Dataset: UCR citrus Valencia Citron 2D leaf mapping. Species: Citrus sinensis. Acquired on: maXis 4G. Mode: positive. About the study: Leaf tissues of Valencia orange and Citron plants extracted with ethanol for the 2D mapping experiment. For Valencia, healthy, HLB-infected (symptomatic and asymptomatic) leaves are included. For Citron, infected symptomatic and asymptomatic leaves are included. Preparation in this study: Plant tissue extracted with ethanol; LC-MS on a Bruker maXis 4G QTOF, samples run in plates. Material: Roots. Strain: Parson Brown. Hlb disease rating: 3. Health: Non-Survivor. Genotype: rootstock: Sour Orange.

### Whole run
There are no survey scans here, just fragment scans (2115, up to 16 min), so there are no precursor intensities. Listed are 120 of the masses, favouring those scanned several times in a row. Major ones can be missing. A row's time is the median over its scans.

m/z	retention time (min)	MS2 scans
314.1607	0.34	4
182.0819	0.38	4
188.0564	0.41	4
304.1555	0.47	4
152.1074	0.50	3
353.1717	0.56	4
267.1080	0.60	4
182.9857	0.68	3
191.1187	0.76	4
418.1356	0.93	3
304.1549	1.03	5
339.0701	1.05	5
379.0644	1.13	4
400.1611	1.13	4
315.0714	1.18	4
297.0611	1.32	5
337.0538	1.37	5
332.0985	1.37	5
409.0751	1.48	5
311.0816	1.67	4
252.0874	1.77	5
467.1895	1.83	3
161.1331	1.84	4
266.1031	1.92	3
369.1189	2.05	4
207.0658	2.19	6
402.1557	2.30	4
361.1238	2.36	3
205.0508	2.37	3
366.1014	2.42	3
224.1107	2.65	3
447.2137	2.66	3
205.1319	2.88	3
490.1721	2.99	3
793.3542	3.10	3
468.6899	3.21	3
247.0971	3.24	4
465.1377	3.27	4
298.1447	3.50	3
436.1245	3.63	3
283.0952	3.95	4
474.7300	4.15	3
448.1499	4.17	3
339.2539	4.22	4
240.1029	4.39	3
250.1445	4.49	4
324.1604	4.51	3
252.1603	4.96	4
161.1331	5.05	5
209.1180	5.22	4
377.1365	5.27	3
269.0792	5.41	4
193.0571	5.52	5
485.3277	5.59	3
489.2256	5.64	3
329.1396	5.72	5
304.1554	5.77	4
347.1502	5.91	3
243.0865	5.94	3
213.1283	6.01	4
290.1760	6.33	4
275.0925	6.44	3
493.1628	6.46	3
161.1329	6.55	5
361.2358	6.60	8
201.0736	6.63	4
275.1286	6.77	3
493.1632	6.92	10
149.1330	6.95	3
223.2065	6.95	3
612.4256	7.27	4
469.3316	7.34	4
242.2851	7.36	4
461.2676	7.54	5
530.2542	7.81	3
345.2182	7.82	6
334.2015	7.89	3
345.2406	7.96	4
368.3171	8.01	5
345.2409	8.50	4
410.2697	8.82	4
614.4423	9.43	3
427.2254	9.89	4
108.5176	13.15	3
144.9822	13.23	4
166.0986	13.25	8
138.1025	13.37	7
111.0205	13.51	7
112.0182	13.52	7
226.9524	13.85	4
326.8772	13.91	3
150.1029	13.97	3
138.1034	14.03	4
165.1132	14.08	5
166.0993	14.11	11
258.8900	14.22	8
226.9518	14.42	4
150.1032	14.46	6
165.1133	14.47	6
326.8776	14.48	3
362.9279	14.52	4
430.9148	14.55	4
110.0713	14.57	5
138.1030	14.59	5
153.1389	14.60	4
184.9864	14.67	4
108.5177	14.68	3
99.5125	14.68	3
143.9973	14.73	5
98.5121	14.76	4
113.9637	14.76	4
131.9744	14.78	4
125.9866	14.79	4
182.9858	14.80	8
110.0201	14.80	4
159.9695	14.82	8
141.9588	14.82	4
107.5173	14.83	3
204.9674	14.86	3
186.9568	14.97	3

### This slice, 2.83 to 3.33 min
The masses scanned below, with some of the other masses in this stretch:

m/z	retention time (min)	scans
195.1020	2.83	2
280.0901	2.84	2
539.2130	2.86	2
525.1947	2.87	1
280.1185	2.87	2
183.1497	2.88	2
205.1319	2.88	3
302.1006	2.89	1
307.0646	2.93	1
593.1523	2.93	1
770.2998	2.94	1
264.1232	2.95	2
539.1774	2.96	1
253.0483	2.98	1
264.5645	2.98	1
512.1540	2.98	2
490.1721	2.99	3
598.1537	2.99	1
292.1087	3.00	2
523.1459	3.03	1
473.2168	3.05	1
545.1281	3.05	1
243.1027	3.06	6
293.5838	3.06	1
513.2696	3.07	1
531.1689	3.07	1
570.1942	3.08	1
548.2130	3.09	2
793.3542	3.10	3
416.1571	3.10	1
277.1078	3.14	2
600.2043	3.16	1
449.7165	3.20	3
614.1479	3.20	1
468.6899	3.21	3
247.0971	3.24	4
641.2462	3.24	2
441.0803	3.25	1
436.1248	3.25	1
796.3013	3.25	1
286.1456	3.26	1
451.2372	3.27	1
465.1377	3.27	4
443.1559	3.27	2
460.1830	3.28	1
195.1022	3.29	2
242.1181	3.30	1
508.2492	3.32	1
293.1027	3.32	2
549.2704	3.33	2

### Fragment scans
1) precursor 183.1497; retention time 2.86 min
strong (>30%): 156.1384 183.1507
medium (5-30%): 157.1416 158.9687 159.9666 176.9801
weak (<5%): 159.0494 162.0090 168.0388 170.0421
Ion C10H19N2O+, likely [M+H]+ of C10H18N2O; structure open. A better scan would help confirm this. (p = 0.92).
Assigned peaks:
156.1384 C9H18NO+ (HCN lost)
183.1507 precursor

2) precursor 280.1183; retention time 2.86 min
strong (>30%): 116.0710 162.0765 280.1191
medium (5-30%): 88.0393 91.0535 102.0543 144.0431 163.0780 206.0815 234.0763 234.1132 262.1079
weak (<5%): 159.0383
Ion C14H18NO5+, likely [M+H]+ of C14H17NO5; structure open. (p = 0.98). Likely class: Carboxylic acids and derivatives.
Assigned peaks:
88.0393 C3H6NO2+
91.0535 C7H7+
102.0543 C4H8NO2+
116.0710 C5H10NO2+
144.0431 C9H6NO+
162.0765 C6H12NO4+
206.0815 C11H12NO3+ (C3H6O2 lost)
234.0763 C12H12NO4+ (C2H6O lost)
234.1132 C13H16NO3+ (CH2O2 lost)
262.1079 C14H16NO4+ (H2O lost)
280.1191 precursor
Possible structures for C14H17NO5 [M+H]+ (probability):
4-ethoxy-4-oxo-2-[(2-phenylacetyl)amino]butanoic acid, CCOC(=O)CC(NC(=O)Cc1ccccc1)C(=O)O, p=25%
CCOC(=O)C(CC(=O)O)NC(=O)Cc1ccccc1 (in silico), p=12%
none of these, p=63%

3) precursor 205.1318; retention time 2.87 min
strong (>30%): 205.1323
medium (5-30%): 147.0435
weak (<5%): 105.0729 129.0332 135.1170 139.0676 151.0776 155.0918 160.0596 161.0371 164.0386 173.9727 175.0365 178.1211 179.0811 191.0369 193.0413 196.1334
Elutes with scan 1, and together they fit one molecule, C10H18N2O, as [M+H]+ there and [M+Na]+ here. The ion is then C10H18N2NaO+.

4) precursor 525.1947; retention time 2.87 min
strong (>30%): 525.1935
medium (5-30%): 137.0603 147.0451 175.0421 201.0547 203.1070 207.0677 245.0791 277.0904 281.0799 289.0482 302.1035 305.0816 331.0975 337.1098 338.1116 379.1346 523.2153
Ion formula probably C25H33O12+. A better scan would help confirm this.

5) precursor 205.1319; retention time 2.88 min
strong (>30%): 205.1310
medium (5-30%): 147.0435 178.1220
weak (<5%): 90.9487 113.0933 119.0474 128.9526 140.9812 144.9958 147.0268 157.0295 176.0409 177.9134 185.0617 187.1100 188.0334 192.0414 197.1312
Comes out with scan 1, and together they fit one molecule, C10H18N2O, as [M+H]+ there and [M+Na]+ here. That would make the ion C10H18N2NaO+.

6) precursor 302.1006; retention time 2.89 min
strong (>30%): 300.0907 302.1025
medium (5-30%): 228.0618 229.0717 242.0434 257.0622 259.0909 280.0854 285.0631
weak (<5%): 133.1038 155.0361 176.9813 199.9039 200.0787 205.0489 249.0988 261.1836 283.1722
Appears at about the same time as scan 2, and the two masses fit one molecule, C14H17NO5, as [M+H]+ there and [M+Na]+ here. So this ion is probably C14H17NNaO5+.

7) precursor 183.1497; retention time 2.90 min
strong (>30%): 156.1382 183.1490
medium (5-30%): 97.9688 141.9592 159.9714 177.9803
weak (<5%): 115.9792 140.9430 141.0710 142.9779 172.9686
Ion C10H19N2O+, likely [M+H]+ of C10H18N2O; structure open. (p = 0.89).
Assigned peaks:
156.1382 C9H18NO+ (HCN lost)
183.1490 precursor

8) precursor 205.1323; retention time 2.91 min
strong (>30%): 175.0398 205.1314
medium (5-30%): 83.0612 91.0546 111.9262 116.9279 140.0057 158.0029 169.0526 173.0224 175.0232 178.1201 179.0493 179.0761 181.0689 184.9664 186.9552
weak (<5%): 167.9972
Comes out with scan 1, and together they fit one molecule, C10H18N2O, as [M+H]+ there and [M+Na]+ here. The ion is then C10H18N2NaO+.

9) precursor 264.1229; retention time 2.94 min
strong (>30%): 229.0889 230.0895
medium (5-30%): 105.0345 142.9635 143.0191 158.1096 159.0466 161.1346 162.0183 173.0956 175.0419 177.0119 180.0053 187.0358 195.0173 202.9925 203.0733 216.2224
Ion formula probably C14H18NO4+.

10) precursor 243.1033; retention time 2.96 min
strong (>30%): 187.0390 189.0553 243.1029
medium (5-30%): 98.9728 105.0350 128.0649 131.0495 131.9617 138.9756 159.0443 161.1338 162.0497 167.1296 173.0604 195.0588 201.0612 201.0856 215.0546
Ion formula C15H15O3+; adduct and structure open. A better scan would help confirm this.

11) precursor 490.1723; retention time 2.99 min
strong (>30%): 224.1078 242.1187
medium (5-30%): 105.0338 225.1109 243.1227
Ion formula probably C24H28NO10+. (p = 0.77).
Assigned peaks:
105.0338 C7H5O+
224.1078 C15H14NO+
242.1187 C15H16NO2+

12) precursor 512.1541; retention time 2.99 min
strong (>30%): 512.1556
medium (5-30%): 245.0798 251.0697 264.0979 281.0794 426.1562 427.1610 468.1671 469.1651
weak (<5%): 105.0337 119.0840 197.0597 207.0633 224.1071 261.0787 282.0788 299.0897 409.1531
Ion C24H27NNaO10+, likely [M+Na]+ of C24H27NO10; structure open. A better scan would help confirm this. (p = 0.72).
Assigned peaks:
105.0337 C7H5O+
197.0597 C13H9O2+
224.1071 C15H14NO+
264.0979 C15H15NNaO2+
282.0788 C7H17NNaO9+
426.1562 C23H24NO7+ (CH3NaO3 lost)
512.1556 precursor

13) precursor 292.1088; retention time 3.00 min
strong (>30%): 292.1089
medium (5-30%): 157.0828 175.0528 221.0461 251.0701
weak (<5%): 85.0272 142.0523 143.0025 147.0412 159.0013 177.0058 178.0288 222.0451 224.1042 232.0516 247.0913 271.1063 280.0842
Formula: undetermined. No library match.

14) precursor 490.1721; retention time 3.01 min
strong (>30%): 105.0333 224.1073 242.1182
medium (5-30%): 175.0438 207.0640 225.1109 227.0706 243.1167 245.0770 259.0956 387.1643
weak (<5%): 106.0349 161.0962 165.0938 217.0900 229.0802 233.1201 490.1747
Appears at about the same time as scan 12, and the two masses fit one molecule, C24H27NO10, as [M+Na]+ there and [M+H]+ here. That would make the ion C24H28NO10+.
Assigned peaks:
105.0333 C7H5O+
207.0640 C11H11O4+
224.1073 C15H14NO+
227.0706 C14H11O3+
242.1182 C15H16NO2+
243.1167 C19H15+
259.0956 C15H15O4+
490.1747 precursor
Possible structures for C24H27NO10 [M+H]+ (probability):
O=C(O)CC(=O)OCC1OC(OC(CNC(=O)c2ccccc2)c2ccccc2)C(O)C(O)C1O (in silico), p=22%
none of these, p=78%

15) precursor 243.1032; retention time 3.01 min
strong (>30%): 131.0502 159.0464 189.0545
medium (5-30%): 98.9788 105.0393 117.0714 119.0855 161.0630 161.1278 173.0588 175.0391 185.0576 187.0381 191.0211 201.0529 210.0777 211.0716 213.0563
Losses from the precursor: C5H8 to 175.0391. Low-mass fragments fit 119.0855 C9H11+. Formula: undetermined. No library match.

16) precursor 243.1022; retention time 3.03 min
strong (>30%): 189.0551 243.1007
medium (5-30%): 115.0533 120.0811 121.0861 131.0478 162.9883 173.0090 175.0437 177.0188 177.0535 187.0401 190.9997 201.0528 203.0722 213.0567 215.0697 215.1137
Losses from the precursor: C2H4 to 215.0697, C4H8 to 187.0401. Low-mass fragments fit 120.0811 C8H10N+. Often a marker: 120.0811 (phenylalanine immonium); isomers are possible. Formula: undetermined. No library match.

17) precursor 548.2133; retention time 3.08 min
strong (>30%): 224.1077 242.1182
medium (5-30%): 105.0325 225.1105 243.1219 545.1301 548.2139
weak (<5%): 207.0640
Ion formula probably C27H34NO11+. A better scan would help confirm this. (p = 0.81).
Assigned peaks:
105.0325 C7H5O+
207.0640 C11H11O4+
224.1077 C15H14NO+
242.1182 C15H16NO2+
548.2139 precursor

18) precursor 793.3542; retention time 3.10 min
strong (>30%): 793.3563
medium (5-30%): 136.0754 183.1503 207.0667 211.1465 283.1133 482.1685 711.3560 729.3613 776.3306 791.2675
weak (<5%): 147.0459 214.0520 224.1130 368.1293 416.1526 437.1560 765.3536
Losses from the precursor: NH3 to 776.3306, CO to 765.3536. Formula: undetermined. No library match.

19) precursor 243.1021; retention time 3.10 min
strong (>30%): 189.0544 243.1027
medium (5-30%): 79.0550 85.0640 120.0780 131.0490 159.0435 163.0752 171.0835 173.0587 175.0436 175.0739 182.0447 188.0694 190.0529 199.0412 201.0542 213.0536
Ion formula C15H15O3+; adduct and structure open. (p = 0.98). Likely class: Coumarins and derivatives.
Assigned peaks:
79.0550 C6H7+
85.0640 C5H9O+
131.0490 C9H7O+
159.0435 C10H7O2+ (C5H8O lost)
163.0752 C10H11O2+ (C5H4O lost)
173.0587 C11H9O2+ (C4H6O lost)
175.0739 C11H11O2+ (C4H4O lost)
189.0544 C11H9O3+ (C4H6 lost)
201.0542 C12H9O3+ (C3H6 lost)
213.0536 C13H9O3+ (C2H6 lost)
243.1027 precursor

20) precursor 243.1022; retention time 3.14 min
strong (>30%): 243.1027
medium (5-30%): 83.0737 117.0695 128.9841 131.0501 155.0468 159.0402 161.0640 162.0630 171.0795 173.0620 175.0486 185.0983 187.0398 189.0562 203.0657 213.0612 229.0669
Ion formula C15H15O3+; adduct and structure open.

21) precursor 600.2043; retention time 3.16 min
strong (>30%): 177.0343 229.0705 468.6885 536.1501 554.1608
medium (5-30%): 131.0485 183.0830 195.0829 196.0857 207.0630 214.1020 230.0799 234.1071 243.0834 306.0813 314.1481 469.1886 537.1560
Losses from the precursor: C2H6O to 554.1608. Formula: undetermined. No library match.

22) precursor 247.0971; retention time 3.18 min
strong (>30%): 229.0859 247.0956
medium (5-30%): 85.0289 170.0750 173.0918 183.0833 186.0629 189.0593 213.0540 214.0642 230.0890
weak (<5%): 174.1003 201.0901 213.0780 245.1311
Ion C14H15O4+, likely [M+H]+ of C14H14O4; structure open. A better scan would help confirm this. (p = 0.76).
Assigned peaks:
85.0289 C4H5O2+
213.0540 C13H9O3+
229.0859 C14H13O3+ (H2O lost)
247.0956 precursor
Possible structures for C14H14O4 [M+H]+ (probability):
Aegelinol, CC1(C)Oc2cc3oc(=O)ccc3cc2CC1O, p=6%
Torachrysone, COc1cc(O)c2c(O)c(C(C)=O)c(C)cc2c1, p=5%
Marmesin, CC(C)(O)C1Cc2cc3ccc(=O)oc3cc2O1, p=3%
none of these, p=86%

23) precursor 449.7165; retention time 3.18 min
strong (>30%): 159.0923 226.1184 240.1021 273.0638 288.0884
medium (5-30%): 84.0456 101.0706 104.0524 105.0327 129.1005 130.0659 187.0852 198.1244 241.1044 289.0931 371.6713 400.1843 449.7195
Losses from the precursor: C6H6 to 371.6713. Low-mass fragments fit 130.0659 C9H8N+, 101.0706 C4H9N2O+, 84.0456 C4H6NO+. Often a marker: 130.0659 (indole methylene); isomers are possible. Formula: undetermined. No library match.

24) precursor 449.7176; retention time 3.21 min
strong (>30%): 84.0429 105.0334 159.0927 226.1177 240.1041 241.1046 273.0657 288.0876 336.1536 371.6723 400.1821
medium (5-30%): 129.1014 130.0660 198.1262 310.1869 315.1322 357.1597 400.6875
Losses from the precursor: C6H6 to 371.6723. Low-mass fragments fit 130.0660 C9H8N+. Often a marker: 130.0660 (indole methylene); isomers are possible. Formula: undetermined. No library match.

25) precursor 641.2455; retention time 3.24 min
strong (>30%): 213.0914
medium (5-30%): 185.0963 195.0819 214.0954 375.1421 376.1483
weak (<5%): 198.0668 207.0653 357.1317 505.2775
Best formula C34H35F3N2O7 as [M+H]+; not identified further.

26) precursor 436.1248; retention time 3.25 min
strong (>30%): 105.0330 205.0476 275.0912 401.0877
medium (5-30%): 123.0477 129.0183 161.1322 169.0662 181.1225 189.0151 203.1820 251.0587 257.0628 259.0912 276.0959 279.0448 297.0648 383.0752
Ion C20H22NO10+, likely [M+NH4]+ of C20H18O10; structure open. (p = 0.92). Likely class: Organooxygen compounds. A better scan would help confirm this.
Assigned peaks:
105.0330 C7H5O+
129.0183 C5H5O4+
161.1322 C12H17+
181.1225 C11H17O2+
205.0476 C11H9O4+
275.0912 C15H15O5+
383.0752 C20H15O8+ (2 H2O + NH3 lost)
401.0877 C20H17O9+ (H2O + NH3 lost)
Possible structures for C20H18O10 [M+NH4]+ (probability):
O=C(OC(C(=O)O)C(O)C(O)C(OC(=O)c1ccccc1)C(=O)O)c1ccccc1 (in silico), p=12%
O=C(OC(C(=O)O)C(O)C(OC(=O)c1ccccc1)C(O)C(=O)O)c1ccccc1 (in silico), p=3%
none of these, p=85%

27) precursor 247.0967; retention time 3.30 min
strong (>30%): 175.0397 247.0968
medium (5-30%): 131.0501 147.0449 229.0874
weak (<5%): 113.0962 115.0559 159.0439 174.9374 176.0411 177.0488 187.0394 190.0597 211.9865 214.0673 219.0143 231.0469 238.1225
Ion C14H15O4+, likely [M+H]+ of C14H14O4; structure open. (p = 0.80). Likely class: Coumarins and derivatives.
Assigned peaks:
131.0501 C9H7O+
147.0449 C9H7O2+
159.0439 C10H7O2+ (C4H8O2 lost)
175.0397 C10H7O3+ (C4H8O lost)
187.0394 C11H7O3+ (C3H8O lost)
229.0874 C14H13O3+ (H2O lost)
247.0968 precursor
Possible structures for C14H14O4 [M+H]+ (probability):
CC1(C)Oc2ccc3ccc(=O)oc3c2CC1O, p=14%
7-hydroxy-8-(2-hydroxy-3-methylbut-3-enyl)chromen-2-one, C=C(C)C(O)Cc1c(O)ccc2ccc(=O)oc12, p=9%
CC1(C)Oc2ccc3oc(=O)ccc3c2CC1O, p=4%
none of these, p=73%

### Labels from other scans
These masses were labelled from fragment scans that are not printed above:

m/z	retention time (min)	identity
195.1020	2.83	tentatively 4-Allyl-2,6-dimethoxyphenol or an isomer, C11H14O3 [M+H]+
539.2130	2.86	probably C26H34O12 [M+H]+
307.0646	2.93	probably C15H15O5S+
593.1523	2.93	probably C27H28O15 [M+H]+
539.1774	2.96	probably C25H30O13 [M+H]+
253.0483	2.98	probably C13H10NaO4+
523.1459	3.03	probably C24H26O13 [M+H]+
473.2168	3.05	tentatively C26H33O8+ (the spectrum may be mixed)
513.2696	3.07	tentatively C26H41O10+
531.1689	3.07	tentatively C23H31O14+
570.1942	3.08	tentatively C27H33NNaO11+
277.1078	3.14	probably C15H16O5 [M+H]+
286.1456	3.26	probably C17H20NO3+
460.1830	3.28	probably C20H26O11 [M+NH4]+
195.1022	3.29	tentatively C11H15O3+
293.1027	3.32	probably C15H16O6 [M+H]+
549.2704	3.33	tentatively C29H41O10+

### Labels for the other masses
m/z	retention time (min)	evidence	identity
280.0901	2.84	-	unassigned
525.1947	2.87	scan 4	tentatively C25H33O12+
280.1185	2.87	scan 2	probably C14H17NO5 [M+H]+
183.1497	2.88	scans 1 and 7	probably C10H18N2O [M+H]+
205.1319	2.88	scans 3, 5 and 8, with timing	probably [M+Na]+ of the molecule that gives 183.1497 (C10H18N2O)
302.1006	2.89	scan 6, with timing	probably [M+Na]+ of the molecule that gives 280.1185 (C14H17NO5)
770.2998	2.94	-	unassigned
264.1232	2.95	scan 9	tentatively C14H18NO4+
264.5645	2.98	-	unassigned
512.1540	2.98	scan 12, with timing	probably [M+Na]+ of the molecule that gives 490.1721 (C24H27NO10)
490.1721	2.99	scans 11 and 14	probably C24H27NO10 [M+H]+
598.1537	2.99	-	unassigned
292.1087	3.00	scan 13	unassigned
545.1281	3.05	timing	probably [M+Na]+ of the molecule that gives 523.1459 (C24H26O13)
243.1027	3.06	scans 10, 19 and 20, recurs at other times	probably C15H15O3+ (perhaps background, or a peak's tail)
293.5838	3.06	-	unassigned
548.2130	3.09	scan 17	tentatively C27H34NO11+
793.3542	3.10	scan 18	unassigned
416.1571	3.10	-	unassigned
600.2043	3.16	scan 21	unassigned
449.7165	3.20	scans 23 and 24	unassigned
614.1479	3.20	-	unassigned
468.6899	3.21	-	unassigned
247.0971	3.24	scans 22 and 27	probably C14H14O4 [M+H]+
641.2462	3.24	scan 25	probably C34H35F3N2O7 [M+H]+
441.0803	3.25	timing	probably [M+Na]+ of the molecule that gives 436.1248 (C20H18O10)
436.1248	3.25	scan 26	probably C20H18O10 [M+NH4]+
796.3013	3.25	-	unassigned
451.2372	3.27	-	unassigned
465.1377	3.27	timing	probably [M+Na]+ of the molecule that gives 460.1830 (C20H26O11)
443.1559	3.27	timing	probably [M+H]+ of the molecule that gives 460.1830 (C20H26O11)
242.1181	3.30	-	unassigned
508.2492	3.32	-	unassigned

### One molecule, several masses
- At 2.87 min, 2 masses probably come from one molecule, C14H17NO5: 280.1185 [M+H]+ and 302.1006 [M+Na]+.
- At 2.88 min, 2 masses probably come from one molecule, C10H18N2O: 183.1497 [M+H]+ and 205.1319 [M+Na]+.
- At 2.99 min, 2 masses probably come from one molecule, C24H27NO10: 490.1721 [M+H]+ and 512.1540 [M+Na]+.
- At 3.03 min, 2 masses probably come from one molecule, C24H26O13: 523.1459 [M+H]+ and 545.1281 [M+Na]+.
- At 3.25 min, 2 masses probably come from one molecule, C20H18O10: 436.1248 [M+NH4]+ and 441.0803 [M+Na]+.
- At 3.28 min, 3 masses probably come from one molecule, C20H26O11: 460.1830 [M+NH4]+, 443.1559 [M+H]+ and 465.1377 [M+Na]+.